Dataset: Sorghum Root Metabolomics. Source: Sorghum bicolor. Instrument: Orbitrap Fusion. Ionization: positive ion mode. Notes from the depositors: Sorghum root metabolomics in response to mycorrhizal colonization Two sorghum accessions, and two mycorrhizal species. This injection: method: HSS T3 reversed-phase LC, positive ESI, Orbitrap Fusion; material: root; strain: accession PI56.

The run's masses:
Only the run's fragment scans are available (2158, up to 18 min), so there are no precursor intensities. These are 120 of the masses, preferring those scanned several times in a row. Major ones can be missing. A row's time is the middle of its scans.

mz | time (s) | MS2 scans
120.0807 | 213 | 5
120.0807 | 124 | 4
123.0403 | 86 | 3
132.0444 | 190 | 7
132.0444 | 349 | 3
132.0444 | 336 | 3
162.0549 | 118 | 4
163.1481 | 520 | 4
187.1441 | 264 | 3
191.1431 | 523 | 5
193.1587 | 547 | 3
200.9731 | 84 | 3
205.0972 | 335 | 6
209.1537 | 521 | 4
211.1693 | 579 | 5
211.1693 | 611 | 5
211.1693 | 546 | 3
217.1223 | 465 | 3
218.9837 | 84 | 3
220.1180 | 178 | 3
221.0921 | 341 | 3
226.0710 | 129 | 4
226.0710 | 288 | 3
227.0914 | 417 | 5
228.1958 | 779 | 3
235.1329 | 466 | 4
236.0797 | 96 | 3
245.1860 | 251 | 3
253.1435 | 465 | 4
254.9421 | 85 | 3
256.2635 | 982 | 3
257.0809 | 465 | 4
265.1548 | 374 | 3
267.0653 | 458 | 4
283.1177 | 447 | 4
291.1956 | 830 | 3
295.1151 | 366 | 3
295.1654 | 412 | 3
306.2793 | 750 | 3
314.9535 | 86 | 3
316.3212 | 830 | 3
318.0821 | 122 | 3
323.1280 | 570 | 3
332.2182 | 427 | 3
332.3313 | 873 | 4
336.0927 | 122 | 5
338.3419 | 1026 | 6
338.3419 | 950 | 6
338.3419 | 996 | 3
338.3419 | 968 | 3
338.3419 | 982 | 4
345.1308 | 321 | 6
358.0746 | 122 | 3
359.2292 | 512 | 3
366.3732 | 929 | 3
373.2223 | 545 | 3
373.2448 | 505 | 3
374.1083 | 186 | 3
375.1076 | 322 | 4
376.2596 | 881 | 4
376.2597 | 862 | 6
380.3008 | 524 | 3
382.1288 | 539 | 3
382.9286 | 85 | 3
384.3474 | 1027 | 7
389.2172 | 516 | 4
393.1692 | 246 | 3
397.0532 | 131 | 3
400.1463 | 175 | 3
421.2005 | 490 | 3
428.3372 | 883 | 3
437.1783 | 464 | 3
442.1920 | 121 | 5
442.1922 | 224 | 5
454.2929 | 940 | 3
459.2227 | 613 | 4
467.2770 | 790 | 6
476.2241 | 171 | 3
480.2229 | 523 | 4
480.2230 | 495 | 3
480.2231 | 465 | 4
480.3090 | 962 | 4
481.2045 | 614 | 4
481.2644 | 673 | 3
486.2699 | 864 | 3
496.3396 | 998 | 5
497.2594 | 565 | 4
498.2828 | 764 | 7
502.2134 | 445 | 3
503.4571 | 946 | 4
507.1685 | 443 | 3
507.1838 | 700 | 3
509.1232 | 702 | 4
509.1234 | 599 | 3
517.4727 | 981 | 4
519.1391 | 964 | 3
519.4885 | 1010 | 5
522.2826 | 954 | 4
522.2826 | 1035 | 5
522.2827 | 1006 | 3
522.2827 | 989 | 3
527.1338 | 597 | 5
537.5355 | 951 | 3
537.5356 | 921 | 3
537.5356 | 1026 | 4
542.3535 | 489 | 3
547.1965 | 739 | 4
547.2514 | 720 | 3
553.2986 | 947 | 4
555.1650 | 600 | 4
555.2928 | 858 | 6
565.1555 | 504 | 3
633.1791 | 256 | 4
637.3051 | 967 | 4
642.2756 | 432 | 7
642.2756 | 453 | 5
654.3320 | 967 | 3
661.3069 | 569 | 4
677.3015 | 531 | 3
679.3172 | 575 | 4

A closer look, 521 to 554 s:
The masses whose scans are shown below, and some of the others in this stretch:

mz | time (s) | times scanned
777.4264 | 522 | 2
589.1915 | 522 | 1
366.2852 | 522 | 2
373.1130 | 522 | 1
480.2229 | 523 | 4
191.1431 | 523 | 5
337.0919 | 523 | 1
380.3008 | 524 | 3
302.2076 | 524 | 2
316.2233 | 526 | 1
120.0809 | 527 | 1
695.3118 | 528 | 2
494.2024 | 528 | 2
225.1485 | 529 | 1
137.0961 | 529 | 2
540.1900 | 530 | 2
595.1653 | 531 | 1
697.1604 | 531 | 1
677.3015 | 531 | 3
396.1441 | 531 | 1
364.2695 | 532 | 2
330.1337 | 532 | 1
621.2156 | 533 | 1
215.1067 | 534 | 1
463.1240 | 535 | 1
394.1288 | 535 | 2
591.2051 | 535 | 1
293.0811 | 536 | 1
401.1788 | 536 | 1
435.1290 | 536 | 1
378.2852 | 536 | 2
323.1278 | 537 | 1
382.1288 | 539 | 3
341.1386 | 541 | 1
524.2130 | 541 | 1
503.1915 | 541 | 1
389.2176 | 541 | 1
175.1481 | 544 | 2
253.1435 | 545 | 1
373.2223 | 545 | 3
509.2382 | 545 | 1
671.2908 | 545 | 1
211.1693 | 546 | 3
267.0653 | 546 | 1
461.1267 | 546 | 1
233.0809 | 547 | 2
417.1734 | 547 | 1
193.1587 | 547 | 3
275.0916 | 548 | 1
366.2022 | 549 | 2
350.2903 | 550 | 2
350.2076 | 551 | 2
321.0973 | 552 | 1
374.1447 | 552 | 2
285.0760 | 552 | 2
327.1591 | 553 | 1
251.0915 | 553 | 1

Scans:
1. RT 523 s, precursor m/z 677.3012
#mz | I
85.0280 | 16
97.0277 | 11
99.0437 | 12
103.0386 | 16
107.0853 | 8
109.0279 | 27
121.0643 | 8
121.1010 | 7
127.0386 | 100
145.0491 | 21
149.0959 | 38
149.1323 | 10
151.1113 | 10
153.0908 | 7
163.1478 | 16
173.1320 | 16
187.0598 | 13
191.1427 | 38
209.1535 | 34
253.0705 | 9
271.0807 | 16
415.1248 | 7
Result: Likely formula C31H48O16 ([M+H]+, ion C31H49O16+). Confidence 0.80.
Peaks:
  85.0280: C4H5O2+
  97.0277: C5H5O2+
  99.0437: C5H7O2+
  103.0386: C4H7O3+
  107.0853: C8H11+
  109.0279: C6H5O2+
  121.0643: C8H9O+
  121.1010: C9H13+
  127.0386: C6H7O3+
  145.0491: C6H9O4+
  149.0959: C10H13O+
  149.1323: C11H17+
  151.1113: C10H15O+
  153.0908: C9H13O2+
  163.1478: C12H19+
  173.1320: C13H17+
  187.0598: C8H11O5+
  191.1427: C13H19O+
  209.1535: C13H21O2+
  253.0705: C12H13O6+
  271.0807: C12H15O7+

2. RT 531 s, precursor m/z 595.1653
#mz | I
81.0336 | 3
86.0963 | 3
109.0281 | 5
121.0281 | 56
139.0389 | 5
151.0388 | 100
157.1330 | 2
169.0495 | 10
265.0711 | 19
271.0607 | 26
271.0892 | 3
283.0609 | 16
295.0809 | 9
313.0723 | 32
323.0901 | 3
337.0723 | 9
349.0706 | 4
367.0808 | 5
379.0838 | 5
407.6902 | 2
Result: Composition C27H31O15+; not identified further. Confidence 0.98.
Peaks:
  109.0281: C6H5O2+
  121.0281: C7H5O2+
  139.0389: C7H7O3+
  151.0388: C8H7O3+
  169.0495: C8H9O4+
  295.0809: C14H15O7+
  367.0808: C20H15O7+

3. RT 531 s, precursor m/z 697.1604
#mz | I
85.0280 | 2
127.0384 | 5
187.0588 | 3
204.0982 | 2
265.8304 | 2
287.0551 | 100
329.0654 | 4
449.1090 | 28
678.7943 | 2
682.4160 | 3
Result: Likely formula C30H32O19 ([M+H]+, ion C30H33O19+).

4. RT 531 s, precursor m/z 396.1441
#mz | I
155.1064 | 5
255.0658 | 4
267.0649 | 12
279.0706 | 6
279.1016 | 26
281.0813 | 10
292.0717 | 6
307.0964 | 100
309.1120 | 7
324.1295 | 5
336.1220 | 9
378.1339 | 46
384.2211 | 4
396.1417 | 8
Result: Composition C22H22NO6+; not identified further.

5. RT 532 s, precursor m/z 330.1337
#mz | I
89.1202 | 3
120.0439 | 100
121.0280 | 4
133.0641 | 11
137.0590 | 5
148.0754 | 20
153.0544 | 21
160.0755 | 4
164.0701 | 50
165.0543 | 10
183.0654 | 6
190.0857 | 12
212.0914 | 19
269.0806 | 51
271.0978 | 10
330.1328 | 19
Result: Likely formula C18H19NO5 ([M+H]+, ion C18H20NO5+). Confidence 0.95.
Peaks:
  120.0439: C7H6NO+
  133.0641: C9H9O+ (loss of C9H11NO4)
  137.0590: C8H9O2+ (loss of C10H11NO3)
  148.0754: C9H10NO+ (loss of C9H10O4)
  153.0544: C8H9O3+ (loss of C10H11NO2)
  160.0755: C10H10NO+ (loss of C8H10O4)
  164.0701: C9H10NO2+ (loss of C9H10O3)
  165.0543: C9H9O3+ (loss of C9H11NO2)
  183.0654: C9H11O4+ (loss of C9H9NO)
  190.0857: C11H12NO2+ (loss of C7H8O3)
  212.0914: C10H14NO4+ (loss of C8H6O)
  269.0806: C16H13O4+ (loss of C2H7NO)
  330.1328: C18H20NO5+ precursor

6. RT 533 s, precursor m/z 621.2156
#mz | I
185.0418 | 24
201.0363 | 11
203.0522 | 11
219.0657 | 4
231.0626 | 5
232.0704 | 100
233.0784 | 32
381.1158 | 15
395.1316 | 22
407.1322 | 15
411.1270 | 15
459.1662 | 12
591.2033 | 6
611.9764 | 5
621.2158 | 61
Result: Tentatively COc1cc(C(O)C(COC2OC(CO)C(O)C(O)C2O)Oc2c(OC)cc(C=CCO)cc2OC)cc(OC)c1O or a related isomer (C28H38O14, [M+Na]+). Confidence 0.53. Class: Lignan glycosides.
Candidates for C28H38O14 [M+Na]+, with the chance of each:
  COc1cc(C(O)C(COC2OC(CO)C(O)C(O)C2O)Oc2c(OC)cc(C=CCO)cc2OC)cc(OC)c1O, p=14%
  none of these, p=86%
Peaks:
  185.0418: C6H10NaO5+
  201.0363: C6H10NaO6+
  203.0522: C6H12NaO6+
  231.0626: C11H12NaO4+
  232.0704: C11H13NaO4+•
  233.0784: C11H14NaO4+
  381.1158: C18H21O9+
  395.1316: C19H23O9+
  407.1322: C20H23O9+
  411.1270: C19H23O10+
  591.2033: C27H36NaO13+ (loss of CH2O)
  621.2158: C28H38NaO14+ precursor

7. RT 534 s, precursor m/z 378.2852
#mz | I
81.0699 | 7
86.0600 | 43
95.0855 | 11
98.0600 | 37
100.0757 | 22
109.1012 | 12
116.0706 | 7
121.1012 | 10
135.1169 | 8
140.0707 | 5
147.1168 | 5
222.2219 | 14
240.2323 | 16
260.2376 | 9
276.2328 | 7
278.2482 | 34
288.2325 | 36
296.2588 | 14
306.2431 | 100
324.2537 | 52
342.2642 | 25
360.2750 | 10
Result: Likely formula C19H39NO6 ([M+H]+, ion C19H40NO6+).

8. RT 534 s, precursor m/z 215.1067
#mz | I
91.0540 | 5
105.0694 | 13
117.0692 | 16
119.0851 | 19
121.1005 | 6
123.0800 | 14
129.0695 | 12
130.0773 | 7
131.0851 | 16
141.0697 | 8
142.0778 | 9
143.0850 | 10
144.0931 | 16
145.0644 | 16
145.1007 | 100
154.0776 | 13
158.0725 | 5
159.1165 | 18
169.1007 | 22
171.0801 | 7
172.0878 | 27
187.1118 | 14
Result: Composition C14H15O2+; not identified further. Confidence 1.00.
Peaks:
  91.0540: C7H7+ (loss of C7H8O2)
  105.0694: C8H9+ (loss of C6H6O2)
  117.0692: C9H9+ (loss of C5H6O2)
  119.0851: C9H11+ (loss of C5H4O2)
  123.0800: C8H11O+ (loss of C6H4O)
  129.0695: C10H9+ (loss of C4H6O2)
  131.0851: C10H11+ (loss of C4H4O2)
  141.0697: C11H9+ (loss of C3H6O2)
  143.0850: C11H11+ (loss of C3H4O2)
  144.0931: C11H12+•
  145.0644: C10H9O+ (loss of C4H6O)
  145.1007: C11H13+ (loss of C3H2O2)
  154.0776: C12H10+•
  159.1165: C12H15+ (loss of C2O2)
  169.1007: C13H13+ (loss of CH2O2)
  171.0801: C12H11O+ (loss of C2H4O)
  172.0878: C12H12O+•
  187.1118: C13H15O+ (loss of CO)

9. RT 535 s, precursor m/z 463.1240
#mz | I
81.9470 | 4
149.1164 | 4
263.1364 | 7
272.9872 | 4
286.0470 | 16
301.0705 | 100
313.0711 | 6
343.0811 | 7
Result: Composition C22H23O11+; not identified further. Confidence 1.00. Class: Flavonoids.
Peaks:
  272.9872: C9H5O10+ (loss of C13H18O)
  286.0470: C15H10O6+•
  301.0705: C16H13O6+ (loss of C6H10O5)

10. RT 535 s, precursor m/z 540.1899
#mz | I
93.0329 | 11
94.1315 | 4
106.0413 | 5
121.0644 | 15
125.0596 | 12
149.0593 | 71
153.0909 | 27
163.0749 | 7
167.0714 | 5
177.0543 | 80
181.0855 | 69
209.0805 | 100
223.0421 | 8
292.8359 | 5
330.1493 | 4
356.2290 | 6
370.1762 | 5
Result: By mass alone: 153.0909 C9H13O2+, 125.0596 C7H9O2+, 121.0644 C8H9O+, 93.0329 C6H5O+. Candidate ion formulas, none certain: C25H34NO10S+, score 0.36. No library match.

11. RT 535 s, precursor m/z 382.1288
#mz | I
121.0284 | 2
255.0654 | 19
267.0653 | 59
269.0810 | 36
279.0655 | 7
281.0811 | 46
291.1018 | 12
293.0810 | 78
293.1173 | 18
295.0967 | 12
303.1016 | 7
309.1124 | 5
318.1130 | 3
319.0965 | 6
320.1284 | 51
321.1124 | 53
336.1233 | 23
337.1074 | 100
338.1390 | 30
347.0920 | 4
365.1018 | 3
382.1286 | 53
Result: Composition C21H20NO6+; not identified further.

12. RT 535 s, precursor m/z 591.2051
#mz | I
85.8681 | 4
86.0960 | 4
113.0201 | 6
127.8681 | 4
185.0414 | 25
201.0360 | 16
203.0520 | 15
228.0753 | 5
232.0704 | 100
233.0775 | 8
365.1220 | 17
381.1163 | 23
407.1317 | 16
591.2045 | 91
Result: Likely formula C27H36O13 ([M+Na]+, ion C27H36NaO13+). Confidence 0.96.
Candidates for C27H36O13 [M+Na]+, with the chance of each:
  Guaiacylglycerol beta-sinapyl ether 7-O-glucoside, COc1cc(C(OC2OC(CO)C(O)C(O)C2O)C(CO)Oc2c(OC)cc(C=CCO)cc2OC)ccc1O, p=11%
  COc1cc(C(O)C(COC2OC(CO)C(O)C(O)C2O)Oc2c(OC)cc(C=CCO)cc2OC)ccc1O, p=7%
  Citrusin B, COc1cc(C(O)C(CO)Oc2c(OC)cc(C=CCO)cc2OC)ccc1OC1OC(CO)C(O)C(O)C1O, p=6%
  none of these, p=76%
Peaks:
  113.0201: C3H6NaO3+
  185.0414: C6H10NaO5+
  201.0360: C6H10NaO6+
  203.0520: C6H12NaO6+
  232.0704: C11H13NaO4+•
  233.0775: C11H14NaO4+
  365.1220: C18H21O8+
  381.1163: C18H21O9+
  407.1317: C20H23O9+ (loss of C7H13NaO4)
  591.2045: C27H36NaO13+ precursor

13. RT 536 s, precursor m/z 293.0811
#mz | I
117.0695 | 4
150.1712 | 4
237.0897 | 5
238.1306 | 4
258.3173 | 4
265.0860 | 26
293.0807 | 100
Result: Composition C18H13O4+; not identified further.

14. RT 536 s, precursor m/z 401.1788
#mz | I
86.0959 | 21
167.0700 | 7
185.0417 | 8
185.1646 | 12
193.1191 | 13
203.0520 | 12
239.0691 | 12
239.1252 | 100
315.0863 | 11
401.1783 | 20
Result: Mass differences fit C6H10O5 to 239.1252. By mass alone: 167.0700 C9H11O3+, 86.0959 C5H12N+. Commonly read as 86.0959 (leucine or isoleucine immonium), though other structures fit. Formula: undetermined. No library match.

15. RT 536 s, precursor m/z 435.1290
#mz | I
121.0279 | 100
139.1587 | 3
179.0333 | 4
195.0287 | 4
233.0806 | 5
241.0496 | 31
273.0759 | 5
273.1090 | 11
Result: Likely formula C21H22O10 ([M+H]+, ion C21H23O10+). Confidence 0.76.
Peaks:
  121.0279: C7H5O2+
  179.0333: C9H7O4+
  233.0806: C13H13O4+
  241.0496: C14H9O4+ (loss of C7H14O6)

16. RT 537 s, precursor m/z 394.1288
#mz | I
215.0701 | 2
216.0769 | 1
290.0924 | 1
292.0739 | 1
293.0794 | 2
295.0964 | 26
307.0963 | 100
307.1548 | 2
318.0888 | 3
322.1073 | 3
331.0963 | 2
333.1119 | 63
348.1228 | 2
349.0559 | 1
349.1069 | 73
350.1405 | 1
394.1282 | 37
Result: Best ion formula, uncertain: C22H20NO6+. Confidence 0.60.
Peaks:
  307.0963: C19H15O4+ (loss of C3H5NO2)
  333.1119: C21H17O4+ (loss of CH3NO2)
  394.1282: C22H20NO6+ precursor

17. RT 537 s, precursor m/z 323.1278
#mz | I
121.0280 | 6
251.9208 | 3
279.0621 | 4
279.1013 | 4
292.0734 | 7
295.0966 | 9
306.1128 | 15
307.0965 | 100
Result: Composition C20H19O4+; not identified further.

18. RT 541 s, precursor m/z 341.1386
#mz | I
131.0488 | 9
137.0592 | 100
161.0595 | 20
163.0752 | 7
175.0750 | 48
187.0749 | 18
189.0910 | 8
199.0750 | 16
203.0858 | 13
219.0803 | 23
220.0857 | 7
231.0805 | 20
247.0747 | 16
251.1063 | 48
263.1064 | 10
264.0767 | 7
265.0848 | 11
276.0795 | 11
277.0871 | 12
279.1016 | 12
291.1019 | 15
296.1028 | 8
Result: Composition C20H21O5+; not identified further. Confidence 1.00.
Candidates for C20H22O6 [M+H-H2O]+, with the chance of each:
  Dehydrodiconiferyl alcohol, COc1cc(C2Oc3c(OC)cc(C=CCO)cc3C2CO)ccc1O, p=9%
  COc1cc(C2Oc3cc(C=CCO)cc(OC)c3C2CO)ccc1O, p=3%
  none of these, p=88%
Peaks:
  131.0488: C9H7O+
  137.0592: C8H9O2+
  161.0595: C10H9O2+ (loss of C10H12O3)
  163.0752: C10H11O2+ (loss of C10H10O3)
  175.0750: C11H11O2+ (loss of C9H10O3)
  187.0749: C12H11O2+ (loss of C8H10O3)
  189.0910: C12H13O2+ (loss of C8H8O3)
  199.0750: C13H11O2+ (loss of C7H10O3)
  219.0803: C16H11O+ (loss of C4H10O4)
  231.0805: C17H11O+
  247.0747: C17H11O2+
  251.1063: C17H15O2+ (loss of C3H6O3)
  263.1064: C18H15O2+ (loss of C2H6O3)
  265.0848: C17H13O3+ (loss of C3H8O2)

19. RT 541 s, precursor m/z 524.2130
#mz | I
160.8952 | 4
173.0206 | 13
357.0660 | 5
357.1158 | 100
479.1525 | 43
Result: Likely formula C25H30O11 ([M+NH4]+, ion C25H34NO11+). A better scan would help confirm this. Confidence 0.84.
Peaks:
  357.1158: C16H21O9+ (loss of C9H13NO2)
  479.1525: C23H27O11+ (loss of C2H7N)

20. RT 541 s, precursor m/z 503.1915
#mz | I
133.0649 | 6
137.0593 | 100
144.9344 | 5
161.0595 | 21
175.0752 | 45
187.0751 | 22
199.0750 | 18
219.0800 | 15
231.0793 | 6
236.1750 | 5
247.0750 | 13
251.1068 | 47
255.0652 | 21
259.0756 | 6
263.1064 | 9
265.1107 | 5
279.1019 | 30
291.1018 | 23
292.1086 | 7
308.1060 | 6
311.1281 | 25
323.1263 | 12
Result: Composition C26H31O10+; not identified further. Confidence 1.00.
Peaks:
  133.0649: C9H9O+
  137.0593: C8H9O2+
  161.0595: C10H9O2+
  175.0752: C11H11O2+
  187.0751: C12H11O2+
  199.0750: C13H11O2+
  219.0800: C16H11O+
  231.0793: C17H11O+
  247.0750: C17H11O2+
  263.1064: C18H15O2+
  323.1263: C20H19O4+ (loss of C6H12O6)

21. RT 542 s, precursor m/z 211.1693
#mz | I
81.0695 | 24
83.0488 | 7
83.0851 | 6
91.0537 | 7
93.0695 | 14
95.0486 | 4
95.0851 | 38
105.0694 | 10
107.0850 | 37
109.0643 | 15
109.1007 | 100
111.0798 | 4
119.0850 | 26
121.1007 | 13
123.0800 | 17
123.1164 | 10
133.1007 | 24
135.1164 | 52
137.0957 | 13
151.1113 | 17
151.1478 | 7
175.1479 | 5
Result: Composition C13H23O2+; not identified further. Confidence 1.00.
Peaks:
  81.0695: C6H9+ (loss of C7H14O2)
  83.0488: C5H7O+ (loss of C8H16O)
  83.0851: C6H11+ (loss of C7H12O2)
  91.0537: C7H7+
  93.0695: C7H9+ (loss of C6H14O2)
  95.0486: C6H7O+ (loss of C7H16O)
  95.0851: C7H11+ (loss of C6H12O2)
  105.0694: C8H9+
  107.0850: C8H11+ (loss of C5H12O2)
  109.0643: C7H9O+ (loss of C6H14O)
  109.1007: C8H13+ (loss of C5H10O2)
  121.1007: C9H13+ (loss of C4H10O2)
  123.0800: C8H11O+ (loss of C5H12O)
  123.1164: C9H15+ (loss of C4H8O2)
  133.1007: C10H13+
  135.1164: C10H15+ (loss of C3H8O2)
  137.0957: C9H13O+ (loss of C4H10O)
  151.1113: C10H15O+ (loss of C3H8O)
  151.1478: C11H19+ (loss of C2H4O2)
  175.1479: C13H19+ (loss of 2 H2O)

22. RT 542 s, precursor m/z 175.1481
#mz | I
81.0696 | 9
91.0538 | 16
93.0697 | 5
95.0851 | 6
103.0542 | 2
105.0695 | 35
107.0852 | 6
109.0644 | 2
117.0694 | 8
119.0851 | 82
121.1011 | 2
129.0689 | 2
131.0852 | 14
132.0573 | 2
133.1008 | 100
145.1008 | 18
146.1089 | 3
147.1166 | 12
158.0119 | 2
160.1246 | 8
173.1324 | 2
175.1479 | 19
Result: Composition C13H19+; not identified further. Confidence 1.00.
Peaks:
  81.0696: C6H9+ (loss of C7H10)
  91.0538: C7H7+ (loss of C6H12)
  93.0697: C7H9+ (loss of C6H10)
  95.0851: C7H11+ (loss of C6H8)
  105.0695: C8H9+ (loss of C5H10)
  107.0852: C8H11+ (loss of C5H8)
  117.0694: C9H9+ (loss of C4H10)
  119.0851: C9H11+ (loss of C4H8)
  131.0852: C10H11+ (loss of C3H8)
  133.1008: C10H13+ (loss of C3H6)
  145.1008: C11H13+ (loss of C2H6)
  147.1166: C11H15+ (loss of C2H4)
  175.1479: C13H19+ precursor

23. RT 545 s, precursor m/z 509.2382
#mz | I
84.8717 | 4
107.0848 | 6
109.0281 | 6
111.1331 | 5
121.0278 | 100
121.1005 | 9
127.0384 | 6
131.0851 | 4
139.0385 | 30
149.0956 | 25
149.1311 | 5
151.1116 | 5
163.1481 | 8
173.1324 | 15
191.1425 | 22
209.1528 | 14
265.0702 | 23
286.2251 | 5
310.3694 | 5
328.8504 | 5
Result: Composition C26H37O10+; not identified further. Confidence 0.94.
Peaks:
  107.0848: C8H11+
  109.0281: C6H5O2+
  121.0278: C7H5O2+
  121.1005: C9H13+
  127.0384: C6H7O3+
  131.0851: C10H11+
  139.0385: C7H7O3+
  149.0956: C10H13O+
  149.1311: C11H17+
  151.1116: C10H15O+
  163.1481: C12H19+
  173.1324: C13H17+
  191.1425: C13H19O+
  209.1528: C13H21O2+
  265.0702: C13H13O6+

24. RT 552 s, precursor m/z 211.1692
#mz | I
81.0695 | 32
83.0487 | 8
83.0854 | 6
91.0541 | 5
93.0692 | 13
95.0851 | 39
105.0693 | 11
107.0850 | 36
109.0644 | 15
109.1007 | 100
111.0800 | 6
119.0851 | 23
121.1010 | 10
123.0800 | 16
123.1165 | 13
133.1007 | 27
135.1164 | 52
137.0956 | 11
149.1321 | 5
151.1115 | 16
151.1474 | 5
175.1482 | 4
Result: Composition C13H23O2+; not identified further. Confidence 1.00.
Peaks:
  81.0695: C6H9+ (loss of C7H14O2)
  83.0487: C5H7O+ (loss of C8H16O)
  83.0854: C6H11+ (loss of C7H12O2)
  91.0541: C7H7+
  93.0692: C7H9+ (loss of C6H14O2)
  95.0851: C7H11+ (loss of C6H12O2)
  105.0693: C8H9+
  107.0850: C8H11+ (loss of C5H12O2)
  109.0644: C7H9O+ (loss of C6H14O)
  109.1007: C8H13+ (loss of C5H10O2)
  111.0800: C7H11O+ (loss of C6H12O)
  121.1010: C9H13+ (loss of C4H10O2)
  123.0800: C8H11O+ (loss of C5H12O)
  123.1165: C9H15+ (loss of C4H8O2)
  133.1007: C10H13+
  135.1164: C10H15+ (loss of C3H8O2)
  137.0956: C9H13O+ (loss of C4H10O)
  149.1321: C11H17+ (loss of C2H6O2)
  151.1115: C10H15O+ (loss of C3H8O)
  151.1474: C11H19+ (loss of C2H4O2)

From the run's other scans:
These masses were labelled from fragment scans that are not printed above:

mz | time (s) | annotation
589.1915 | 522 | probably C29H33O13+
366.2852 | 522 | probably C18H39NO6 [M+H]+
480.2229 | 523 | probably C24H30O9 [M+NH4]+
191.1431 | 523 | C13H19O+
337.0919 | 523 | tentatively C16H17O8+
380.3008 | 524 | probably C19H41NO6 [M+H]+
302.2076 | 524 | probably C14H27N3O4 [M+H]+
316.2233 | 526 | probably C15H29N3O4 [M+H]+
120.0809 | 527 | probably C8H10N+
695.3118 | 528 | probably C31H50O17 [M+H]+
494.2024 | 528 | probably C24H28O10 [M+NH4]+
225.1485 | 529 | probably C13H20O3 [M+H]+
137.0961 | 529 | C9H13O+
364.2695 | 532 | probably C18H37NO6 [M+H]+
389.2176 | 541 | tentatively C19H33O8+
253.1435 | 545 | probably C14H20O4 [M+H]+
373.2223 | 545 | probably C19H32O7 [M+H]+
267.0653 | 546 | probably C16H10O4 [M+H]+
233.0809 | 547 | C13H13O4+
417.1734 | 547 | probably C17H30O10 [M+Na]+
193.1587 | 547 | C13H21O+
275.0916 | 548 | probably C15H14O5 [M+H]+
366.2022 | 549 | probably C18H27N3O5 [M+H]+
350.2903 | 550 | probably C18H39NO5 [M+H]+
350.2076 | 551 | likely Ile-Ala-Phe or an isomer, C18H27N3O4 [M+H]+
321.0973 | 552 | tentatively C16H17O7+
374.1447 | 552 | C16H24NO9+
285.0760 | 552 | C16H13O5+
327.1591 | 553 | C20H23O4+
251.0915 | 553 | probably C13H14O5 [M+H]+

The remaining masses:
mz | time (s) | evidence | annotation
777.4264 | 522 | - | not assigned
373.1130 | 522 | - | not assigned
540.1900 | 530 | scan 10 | not assigned
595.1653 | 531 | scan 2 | C27H31O15+
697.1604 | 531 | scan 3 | probably C30H32O19 [M+H]+
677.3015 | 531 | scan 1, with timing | probably [M+H-H2O]+ of the molecule that gives 695.3118 (C31H50O17)
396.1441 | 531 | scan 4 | probably C22H22NO6+
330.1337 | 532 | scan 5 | probably C18H19NO5 [M+H]+
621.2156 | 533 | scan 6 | tentatively COc1cc(C(O)C(COC2OC(CO)C(O)C(O)C2O)Oc2c(OC)cc(C=CCO)cc2OC)cc(OC)c1O or an isomer, C28H38O14 [M+Na]+
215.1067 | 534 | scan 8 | C14H15O2+
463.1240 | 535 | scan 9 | C22H23O11+
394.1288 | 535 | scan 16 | tentatively C22H20NO6+
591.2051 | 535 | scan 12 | probably C27H36O13 [M+Na]+
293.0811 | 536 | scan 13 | probably C18H13O4+
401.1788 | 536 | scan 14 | not assigned
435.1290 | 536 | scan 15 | probably C21H22O10 [M+H]+
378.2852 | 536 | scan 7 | probably C19H39NO6 [M+H]+
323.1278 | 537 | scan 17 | probably C20H19O4+
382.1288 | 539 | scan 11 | probably C21H20NO6+
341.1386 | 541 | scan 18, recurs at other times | C20H21O5+ (perhaps background, or a peak's tail)
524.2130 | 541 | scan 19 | probably C25H30O11 [M+NH4]+
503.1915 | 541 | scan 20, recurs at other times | C26H31O10+ (perhaps background, or a peak's tail)
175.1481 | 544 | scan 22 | C13H19+
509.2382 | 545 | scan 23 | C26H37O10+
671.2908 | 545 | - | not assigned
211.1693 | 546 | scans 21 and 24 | C13H23O2+
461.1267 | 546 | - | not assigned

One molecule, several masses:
- At 528 s, 2 masses probably come from one molecule, C31H50O17: 695.3118 [M+H]+ and 677.3015 [M+H-H2O]+.